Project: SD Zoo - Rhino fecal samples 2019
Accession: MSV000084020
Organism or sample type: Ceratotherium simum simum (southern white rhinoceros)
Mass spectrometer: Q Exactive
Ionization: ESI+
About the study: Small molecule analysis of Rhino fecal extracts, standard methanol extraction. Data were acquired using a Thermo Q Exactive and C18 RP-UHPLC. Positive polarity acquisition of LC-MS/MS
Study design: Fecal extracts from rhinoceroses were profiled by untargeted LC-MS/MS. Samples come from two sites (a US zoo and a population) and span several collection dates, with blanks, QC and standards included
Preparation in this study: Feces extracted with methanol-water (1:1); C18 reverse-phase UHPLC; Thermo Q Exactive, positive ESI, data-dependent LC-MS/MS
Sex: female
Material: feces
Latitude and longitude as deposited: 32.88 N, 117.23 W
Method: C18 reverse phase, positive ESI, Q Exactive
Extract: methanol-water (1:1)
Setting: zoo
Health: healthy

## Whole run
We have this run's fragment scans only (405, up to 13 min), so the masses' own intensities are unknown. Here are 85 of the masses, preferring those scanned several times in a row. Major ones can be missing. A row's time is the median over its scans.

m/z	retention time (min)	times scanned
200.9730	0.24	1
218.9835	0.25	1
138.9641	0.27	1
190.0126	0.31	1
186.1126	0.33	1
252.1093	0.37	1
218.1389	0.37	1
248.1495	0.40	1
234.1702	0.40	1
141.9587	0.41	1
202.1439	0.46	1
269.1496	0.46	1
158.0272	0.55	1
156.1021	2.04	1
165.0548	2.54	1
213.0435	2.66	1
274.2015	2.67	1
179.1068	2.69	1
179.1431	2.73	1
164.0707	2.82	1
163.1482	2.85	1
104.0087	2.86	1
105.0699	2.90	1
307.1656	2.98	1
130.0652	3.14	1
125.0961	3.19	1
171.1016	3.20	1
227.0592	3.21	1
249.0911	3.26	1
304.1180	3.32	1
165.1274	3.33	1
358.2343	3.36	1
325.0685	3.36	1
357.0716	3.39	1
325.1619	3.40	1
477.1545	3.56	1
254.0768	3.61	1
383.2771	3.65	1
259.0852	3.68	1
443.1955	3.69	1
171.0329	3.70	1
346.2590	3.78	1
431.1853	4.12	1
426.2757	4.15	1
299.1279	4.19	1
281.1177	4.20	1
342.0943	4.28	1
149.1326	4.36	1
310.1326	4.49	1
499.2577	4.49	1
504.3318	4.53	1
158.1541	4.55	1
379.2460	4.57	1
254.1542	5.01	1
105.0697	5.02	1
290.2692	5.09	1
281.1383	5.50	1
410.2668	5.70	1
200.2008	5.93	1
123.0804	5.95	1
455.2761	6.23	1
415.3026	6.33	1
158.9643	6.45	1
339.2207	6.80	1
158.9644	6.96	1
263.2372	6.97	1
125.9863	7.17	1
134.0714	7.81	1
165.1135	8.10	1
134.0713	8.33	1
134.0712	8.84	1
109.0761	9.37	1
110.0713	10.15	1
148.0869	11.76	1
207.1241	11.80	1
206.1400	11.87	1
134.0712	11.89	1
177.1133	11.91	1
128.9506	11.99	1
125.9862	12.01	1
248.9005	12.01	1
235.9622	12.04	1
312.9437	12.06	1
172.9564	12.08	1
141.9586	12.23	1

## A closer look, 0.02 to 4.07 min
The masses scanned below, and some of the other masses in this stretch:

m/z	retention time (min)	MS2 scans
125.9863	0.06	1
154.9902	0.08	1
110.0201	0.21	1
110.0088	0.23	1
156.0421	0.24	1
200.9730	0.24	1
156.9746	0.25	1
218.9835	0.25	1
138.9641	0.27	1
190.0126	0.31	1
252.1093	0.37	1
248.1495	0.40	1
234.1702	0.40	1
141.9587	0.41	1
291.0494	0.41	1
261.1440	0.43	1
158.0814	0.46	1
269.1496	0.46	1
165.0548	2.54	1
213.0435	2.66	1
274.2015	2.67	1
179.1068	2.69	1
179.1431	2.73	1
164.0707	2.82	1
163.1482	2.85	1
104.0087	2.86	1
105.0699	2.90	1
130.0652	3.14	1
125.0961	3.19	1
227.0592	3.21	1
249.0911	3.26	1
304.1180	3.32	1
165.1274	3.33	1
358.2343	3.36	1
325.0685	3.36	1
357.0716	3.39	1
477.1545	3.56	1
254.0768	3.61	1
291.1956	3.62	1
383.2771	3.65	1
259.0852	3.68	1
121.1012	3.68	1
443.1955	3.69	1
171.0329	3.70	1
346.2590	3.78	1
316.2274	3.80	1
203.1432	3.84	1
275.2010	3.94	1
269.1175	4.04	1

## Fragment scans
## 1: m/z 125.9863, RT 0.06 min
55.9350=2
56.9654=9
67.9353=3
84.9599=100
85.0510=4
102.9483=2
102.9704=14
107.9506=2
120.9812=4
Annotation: Probably not a sample metabolite as such: calcium adduct ion, CaC3H4NO2+. Confidence 0.65.

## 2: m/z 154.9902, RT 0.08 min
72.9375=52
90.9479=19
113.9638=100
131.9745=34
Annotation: Likely inorganic or metal-containing ion. Confidence 0.80.

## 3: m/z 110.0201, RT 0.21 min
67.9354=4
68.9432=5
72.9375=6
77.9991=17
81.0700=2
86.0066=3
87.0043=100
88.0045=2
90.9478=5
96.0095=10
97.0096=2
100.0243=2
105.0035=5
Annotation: Likely inorganic or metal-containing ion. Confidence 0.92.

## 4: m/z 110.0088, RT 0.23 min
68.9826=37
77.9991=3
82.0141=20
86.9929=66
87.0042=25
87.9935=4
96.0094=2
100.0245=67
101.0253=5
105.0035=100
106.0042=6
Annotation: Probably not a sample metabolite as such: magnesium adduct ion, MgC3H4NO2+. Confidence 0.96.

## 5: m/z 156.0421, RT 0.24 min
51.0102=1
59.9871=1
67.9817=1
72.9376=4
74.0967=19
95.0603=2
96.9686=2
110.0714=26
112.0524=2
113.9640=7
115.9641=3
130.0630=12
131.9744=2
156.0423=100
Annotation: Likely inorganic or metal-containing ion. A better scan would help confirm this. Confidence 0.78.

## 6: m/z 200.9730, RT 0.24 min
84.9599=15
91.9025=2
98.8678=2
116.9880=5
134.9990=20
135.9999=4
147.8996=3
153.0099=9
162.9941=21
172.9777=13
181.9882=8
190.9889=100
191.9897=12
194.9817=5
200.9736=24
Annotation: Probably not a sample metabolite as such: magnesium adduct ion, MgC8H3NO2S+. Confidence 0.62.

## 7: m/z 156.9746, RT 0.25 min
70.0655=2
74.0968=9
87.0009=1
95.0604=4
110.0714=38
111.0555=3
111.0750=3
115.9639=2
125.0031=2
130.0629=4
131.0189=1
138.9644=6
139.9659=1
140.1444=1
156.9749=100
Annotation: Mass differences fit H2O to 138.9644. No confident formula. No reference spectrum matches.

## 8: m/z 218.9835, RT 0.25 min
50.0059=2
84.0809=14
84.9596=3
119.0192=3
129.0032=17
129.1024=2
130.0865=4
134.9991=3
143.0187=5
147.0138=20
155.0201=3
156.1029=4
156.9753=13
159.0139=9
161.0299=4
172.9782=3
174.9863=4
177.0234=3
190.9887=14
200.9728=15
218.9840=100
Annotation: Tentative composition C7H4N2NaO3S+. The call may need more than this one scan.

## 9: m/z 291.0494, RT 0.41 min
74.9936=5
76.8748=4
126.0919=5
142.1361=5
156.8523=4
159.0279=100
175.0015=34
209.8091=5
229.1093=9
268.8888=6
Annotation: Tentative composition C10H12KN4O4+. This ion alone may not settle the call. Confidence 0.54.
Assigned peaks: 126.0919: C7H12NO+; 175.0015: C5H4KN4O+

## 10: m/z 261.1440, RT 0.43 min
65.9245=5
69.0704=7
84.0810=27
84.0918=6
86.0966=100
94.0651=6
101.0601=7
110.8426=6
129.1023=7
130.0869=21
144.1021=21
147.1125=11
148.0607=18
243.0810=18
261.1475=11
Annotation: Tentative composition C11H21N2O5+. A better scan would help confirm this. Confidence 0.69.
Ranked candidates for C11H20N2O5 [M+H]+: 0.10 Isoleucylglutamate, CCC(C)C(N)C(=O)NC(CCC(=O)O)C(=O)O; 0.05 Leu-Glu, CC(C)CC(N)C(=O)NC(CCC(=O)O)C(=O)O; 0.85 none of these
Assigned peaks: 69.0704: C5H9+; 84.0810: C5H10N+; 86.0966: C5H12N+; 94.0651: C6H8N+; 101.0601: C5H9O2+; 129.1023: C6H13N2O+; 130.0869: C6H12NO2+; 144.1021: C7H14NO2+; 147.1125: C6H15N2O2+; 148.0607: C5H10NO4+; 261.1475: precursor

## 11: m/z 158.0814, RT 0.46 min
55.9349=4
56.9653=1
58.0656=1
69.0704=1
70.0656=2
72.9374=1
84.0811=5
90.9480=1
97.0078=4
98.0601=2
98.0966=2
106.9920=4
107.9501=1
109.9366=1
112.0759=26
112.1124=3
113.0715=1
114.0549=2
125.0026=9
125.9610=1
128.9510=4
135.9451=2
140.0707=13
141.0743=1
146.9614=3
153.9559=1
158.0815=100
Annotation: C7H12NO3+; most likely C7H11NO3 as [M+H]+. No structure assigned. Confidence 0.83.
Assigned peaks: 69.0704: C5H9+ loss of C2H3NO3; 70.0656: C4H8N+ loss of C3H4O3; 84.0811: C5H10N+ loss of C2H2O3; 98.0601: C5H8NO+ loss of C2H4O2; 112.0759: C6H10NO+ loss of CH2O2; 114.0549: C5H8NO2+ loss of C2H4O; 140.0707: C7H10NO2+ loss of H2O; 158.0815: precursor

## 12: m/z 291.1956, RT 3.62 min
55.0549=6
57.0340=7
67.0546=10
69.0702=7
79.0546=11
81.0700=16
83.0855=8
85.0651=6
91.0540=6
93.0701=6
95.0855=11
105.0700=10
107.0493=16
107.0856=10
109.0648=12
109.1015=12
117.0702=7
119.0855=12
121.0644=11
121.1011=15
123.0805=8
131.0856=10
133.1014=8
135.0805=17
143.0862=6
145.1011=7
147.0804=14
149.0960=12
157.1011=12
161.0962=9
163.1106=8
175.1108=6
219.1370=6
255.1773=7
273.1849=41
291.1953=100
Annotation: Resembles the [M+H-H2O]+ spectrum of FA 18:3;O2 (m/z 293.2111); the precursor differs by -H2. (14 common, 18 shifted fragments) Ion formula C18H27O3+. Treat the relationship as a lead only.
Assigned peaks: 55.0549: C4H7+; 57.0340: C3H5O+; 67.0546: C5H7+; 69.0702: C5H9+; 79.0546: C6H7+; 81.0700: C6H9+; 83.0855: C6H11+; 85.0651: C5H9O+; 91.0540: C7H7+; 93.0701: C7H9+; 95.0855: C7H11+; 105.0700: C8H9+; 107.0493: C7H7O+; 107.0856: C8H11+; 109.0648: C7H9O+; 109.1015: C8H13+; 117.0702: C9H9+; 119.0855: C9H11+; 121.0644: C8H9O+; 121.1011: C9H13+; 123.0805: C8H11O+; 131.0856: C10H11+; 133.1014: C10H13+; 135.0805: C9H11O+; 143.0862: C11H11+; 145.1011: C11H13+; 147.0804: C10H11O+; 149.0960: C10H13O+; 157.1011: C12H13+; 161.0962: C11H13O+; 273.1849: C18H25O2+ loss of H2O; 291.1953: precursor

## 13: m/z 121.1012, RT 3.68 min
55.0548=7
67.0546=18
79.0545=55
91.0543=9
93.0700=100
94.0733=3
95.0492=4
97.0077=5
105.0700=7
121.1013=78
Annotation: Composition C9H13+; not identified further. Confidence 1.00.
Assigned peaks: 55.0548: C4H7+ loss of C5H6; 67.0546: C5H7+ loss of C4H6; 79.0545: C6H7+ loss of C3H6; 91.0543: C7H7+ loss of C2H6; 93.0700: C7H9+ loss of C2H4; 105.0700: C8H9+ loss of CH4; 121.1013: precursor

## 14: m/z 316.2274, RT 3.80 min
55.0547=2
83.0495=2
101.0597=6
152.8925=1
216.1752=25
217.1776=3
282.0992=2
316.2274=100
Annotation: Composition C20H30NO2+; not identified further. Confidence 0.99.
Assigned peaks: 55.0547: C4H7+; 83.0495: C5H7O+; 101.0597: C5H9O2+; 216.1752: C15H22N+; 316.2274: precursor

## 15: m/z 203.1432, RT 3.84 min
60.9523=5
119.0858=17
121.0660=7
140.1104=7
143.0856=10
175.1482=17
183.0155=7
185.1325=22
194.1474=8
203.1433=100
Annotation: Composition C14H19O+; not identified further. Confidence 0.97.
Ranked candidates: 0.14 3a,5-dimethyl-6-prop-1-en-2-yl-5,7a-dihydro-3H-inden-4-one, C=C(C)C1=CC2C=CCC2(C)C(=O)C1C as [M+H]+; 0.05 C=C1CC2(C=C(C)CCC2C(C)C)OC1=O as [M+H-H2O]+; 0.04 C=C1CC2(C)C(=O)C3(C)C=C(C)C2CC13 as [M+H]+; 0.77 none of these
Assigned peaks: 119.0858: C9H11+ loss of C5H8O; 121.0660: C8H9O+ loss of C6H10; 143.0856: C11H11+ loss of C3H8O; 175.1482: C13H19+ loss of CO; 185.1325: C14H17+ loss of H2O; 203.1433: precursor

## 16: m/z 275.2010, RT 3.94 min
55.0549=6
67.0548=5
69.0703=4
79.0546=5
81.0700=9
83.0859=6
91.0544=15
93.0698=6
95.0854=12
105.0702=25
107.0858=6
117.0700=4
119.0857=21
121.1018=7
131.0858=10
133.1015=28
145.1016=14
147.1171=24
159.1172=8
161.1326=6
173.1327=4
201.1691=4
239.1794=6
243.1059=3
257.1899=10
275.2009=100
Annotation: Composition C18H27O2+; not identified further. Confidence 1.00. Class: Fatty Acyls.
Assigned peaks: 55.0549: C4H7+; 67.0548: C5H7+; 69.0703: C5H9+; 79.0546: C6H7+; 81.0700: C6H9+; 83.0859: C6H11+; 91.0544: C7H7+; 93.0698: C7H9+; 95.0854: C7H11+; 105.0702: C8H9+; 107.0858: C8H11+; 117.0700: C9H9+; 119.0857: C9H11+; 121.1018: C9H13+; 131.0858: C10H11+; 133.1015: C10H13+; 145.1016: C11H13+; 147.1171: C11H15+; 159.1172: C12H15+; 161.1326: C12H17+; 173.1327: C13H17+; 239.1794: C18H23+ loss of 2 H2O; 257.1899: C18H25O+ loss of H2O; 275.2009: precursor

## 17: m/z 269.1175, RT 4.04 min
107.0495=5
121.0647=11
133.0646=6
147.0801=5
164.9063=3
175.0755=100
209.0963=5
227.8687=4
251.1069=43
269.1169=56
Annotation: Composition C17H17O3+; not identified further. Confidence 1.00.
Ranked candidates: 0.29 Diphenolic acid, CC(CCC(=O)O)(c1ccc(O)cc1)c1ccc(O)cc1 as [M+H-H2O]+; 0.06 CC(=O)C(=Cc1ccc(O)cc1)Cc1ccc(O)cc1 as [M+H]+; 0.65 none of these
Assigned peaks: 107.0495: C7H7O+; 121.0647: C8H9O+; 133.0646: C9H9O+; 147.0801: C10H11O+; 175.0755: C11H11O2+ loss of C6H6O; 209.0963: C15H13O+ loss of C2H4O2; 251.1069: C17H15O2+ loss of H2O; 269.1169: precursor

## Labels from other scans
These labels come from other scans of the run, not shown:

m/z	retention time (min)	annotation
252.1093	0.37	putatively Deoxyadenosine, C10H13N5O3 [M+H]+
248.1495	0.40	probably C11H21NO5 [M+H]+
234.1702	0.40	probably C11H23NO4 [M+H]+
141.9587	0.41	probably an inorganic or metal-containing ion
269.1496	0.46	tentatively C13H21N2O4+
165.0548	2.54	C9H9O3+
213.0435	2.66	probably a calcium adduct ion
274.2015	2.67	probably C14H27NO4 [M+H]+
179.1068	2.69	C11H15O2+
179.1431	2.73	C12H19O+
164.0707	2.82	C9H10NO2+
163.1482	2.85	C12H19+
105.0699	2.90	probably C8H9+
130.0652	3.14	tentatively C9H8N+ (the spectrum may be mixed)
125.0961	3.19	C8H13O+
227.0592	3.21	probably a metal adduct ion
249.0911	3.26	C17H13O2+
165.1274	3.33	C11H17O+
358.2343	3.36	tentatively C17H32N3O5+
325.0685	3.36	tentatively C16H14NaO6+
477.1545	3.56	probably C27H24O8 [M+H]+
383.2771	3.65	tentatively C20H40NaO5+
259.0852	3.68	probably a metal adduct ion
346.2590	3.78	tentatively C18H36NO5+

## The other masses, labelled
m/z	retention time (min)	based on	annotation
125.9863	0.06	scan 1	probably a calcium adduct ion
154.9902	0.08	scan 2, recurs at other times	probably an inorganic or metal-containing ion (perhaps background, or a peak's tail)
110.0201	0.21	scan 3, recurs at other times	probably an inorganic or metal-containing ion (perhaps background, or a peak's tail)
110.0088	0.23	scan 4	probably a magnesium adduct ion
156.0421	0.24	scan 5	probably an inorganic or metal-containing ion
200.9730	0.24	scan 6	probably a magnesium adduct ion
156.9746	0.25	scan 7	unknown
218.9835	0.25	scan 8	tentatively C7H4N2NaO3S+
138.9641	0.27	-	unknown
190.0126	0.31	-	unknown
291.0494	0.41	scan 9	tentatively C10H12KN4O4+
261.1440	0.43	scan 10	tentatively C11H21N2O5+
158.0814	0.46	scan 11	probably C7H11NO3 [M+H]+
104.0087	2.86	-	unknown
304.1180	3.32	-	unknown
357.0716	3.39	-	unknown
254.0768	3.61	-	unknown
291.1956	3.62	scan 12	C18H27O3+
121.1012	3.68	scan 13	C9H13+
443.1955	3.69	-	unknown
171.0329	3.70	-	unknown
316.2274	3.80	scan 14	C20H30NO2+
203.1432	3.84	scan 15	C14H19O+
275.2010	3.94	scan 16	C18H27O2+
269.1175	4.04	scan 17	C17H17O3+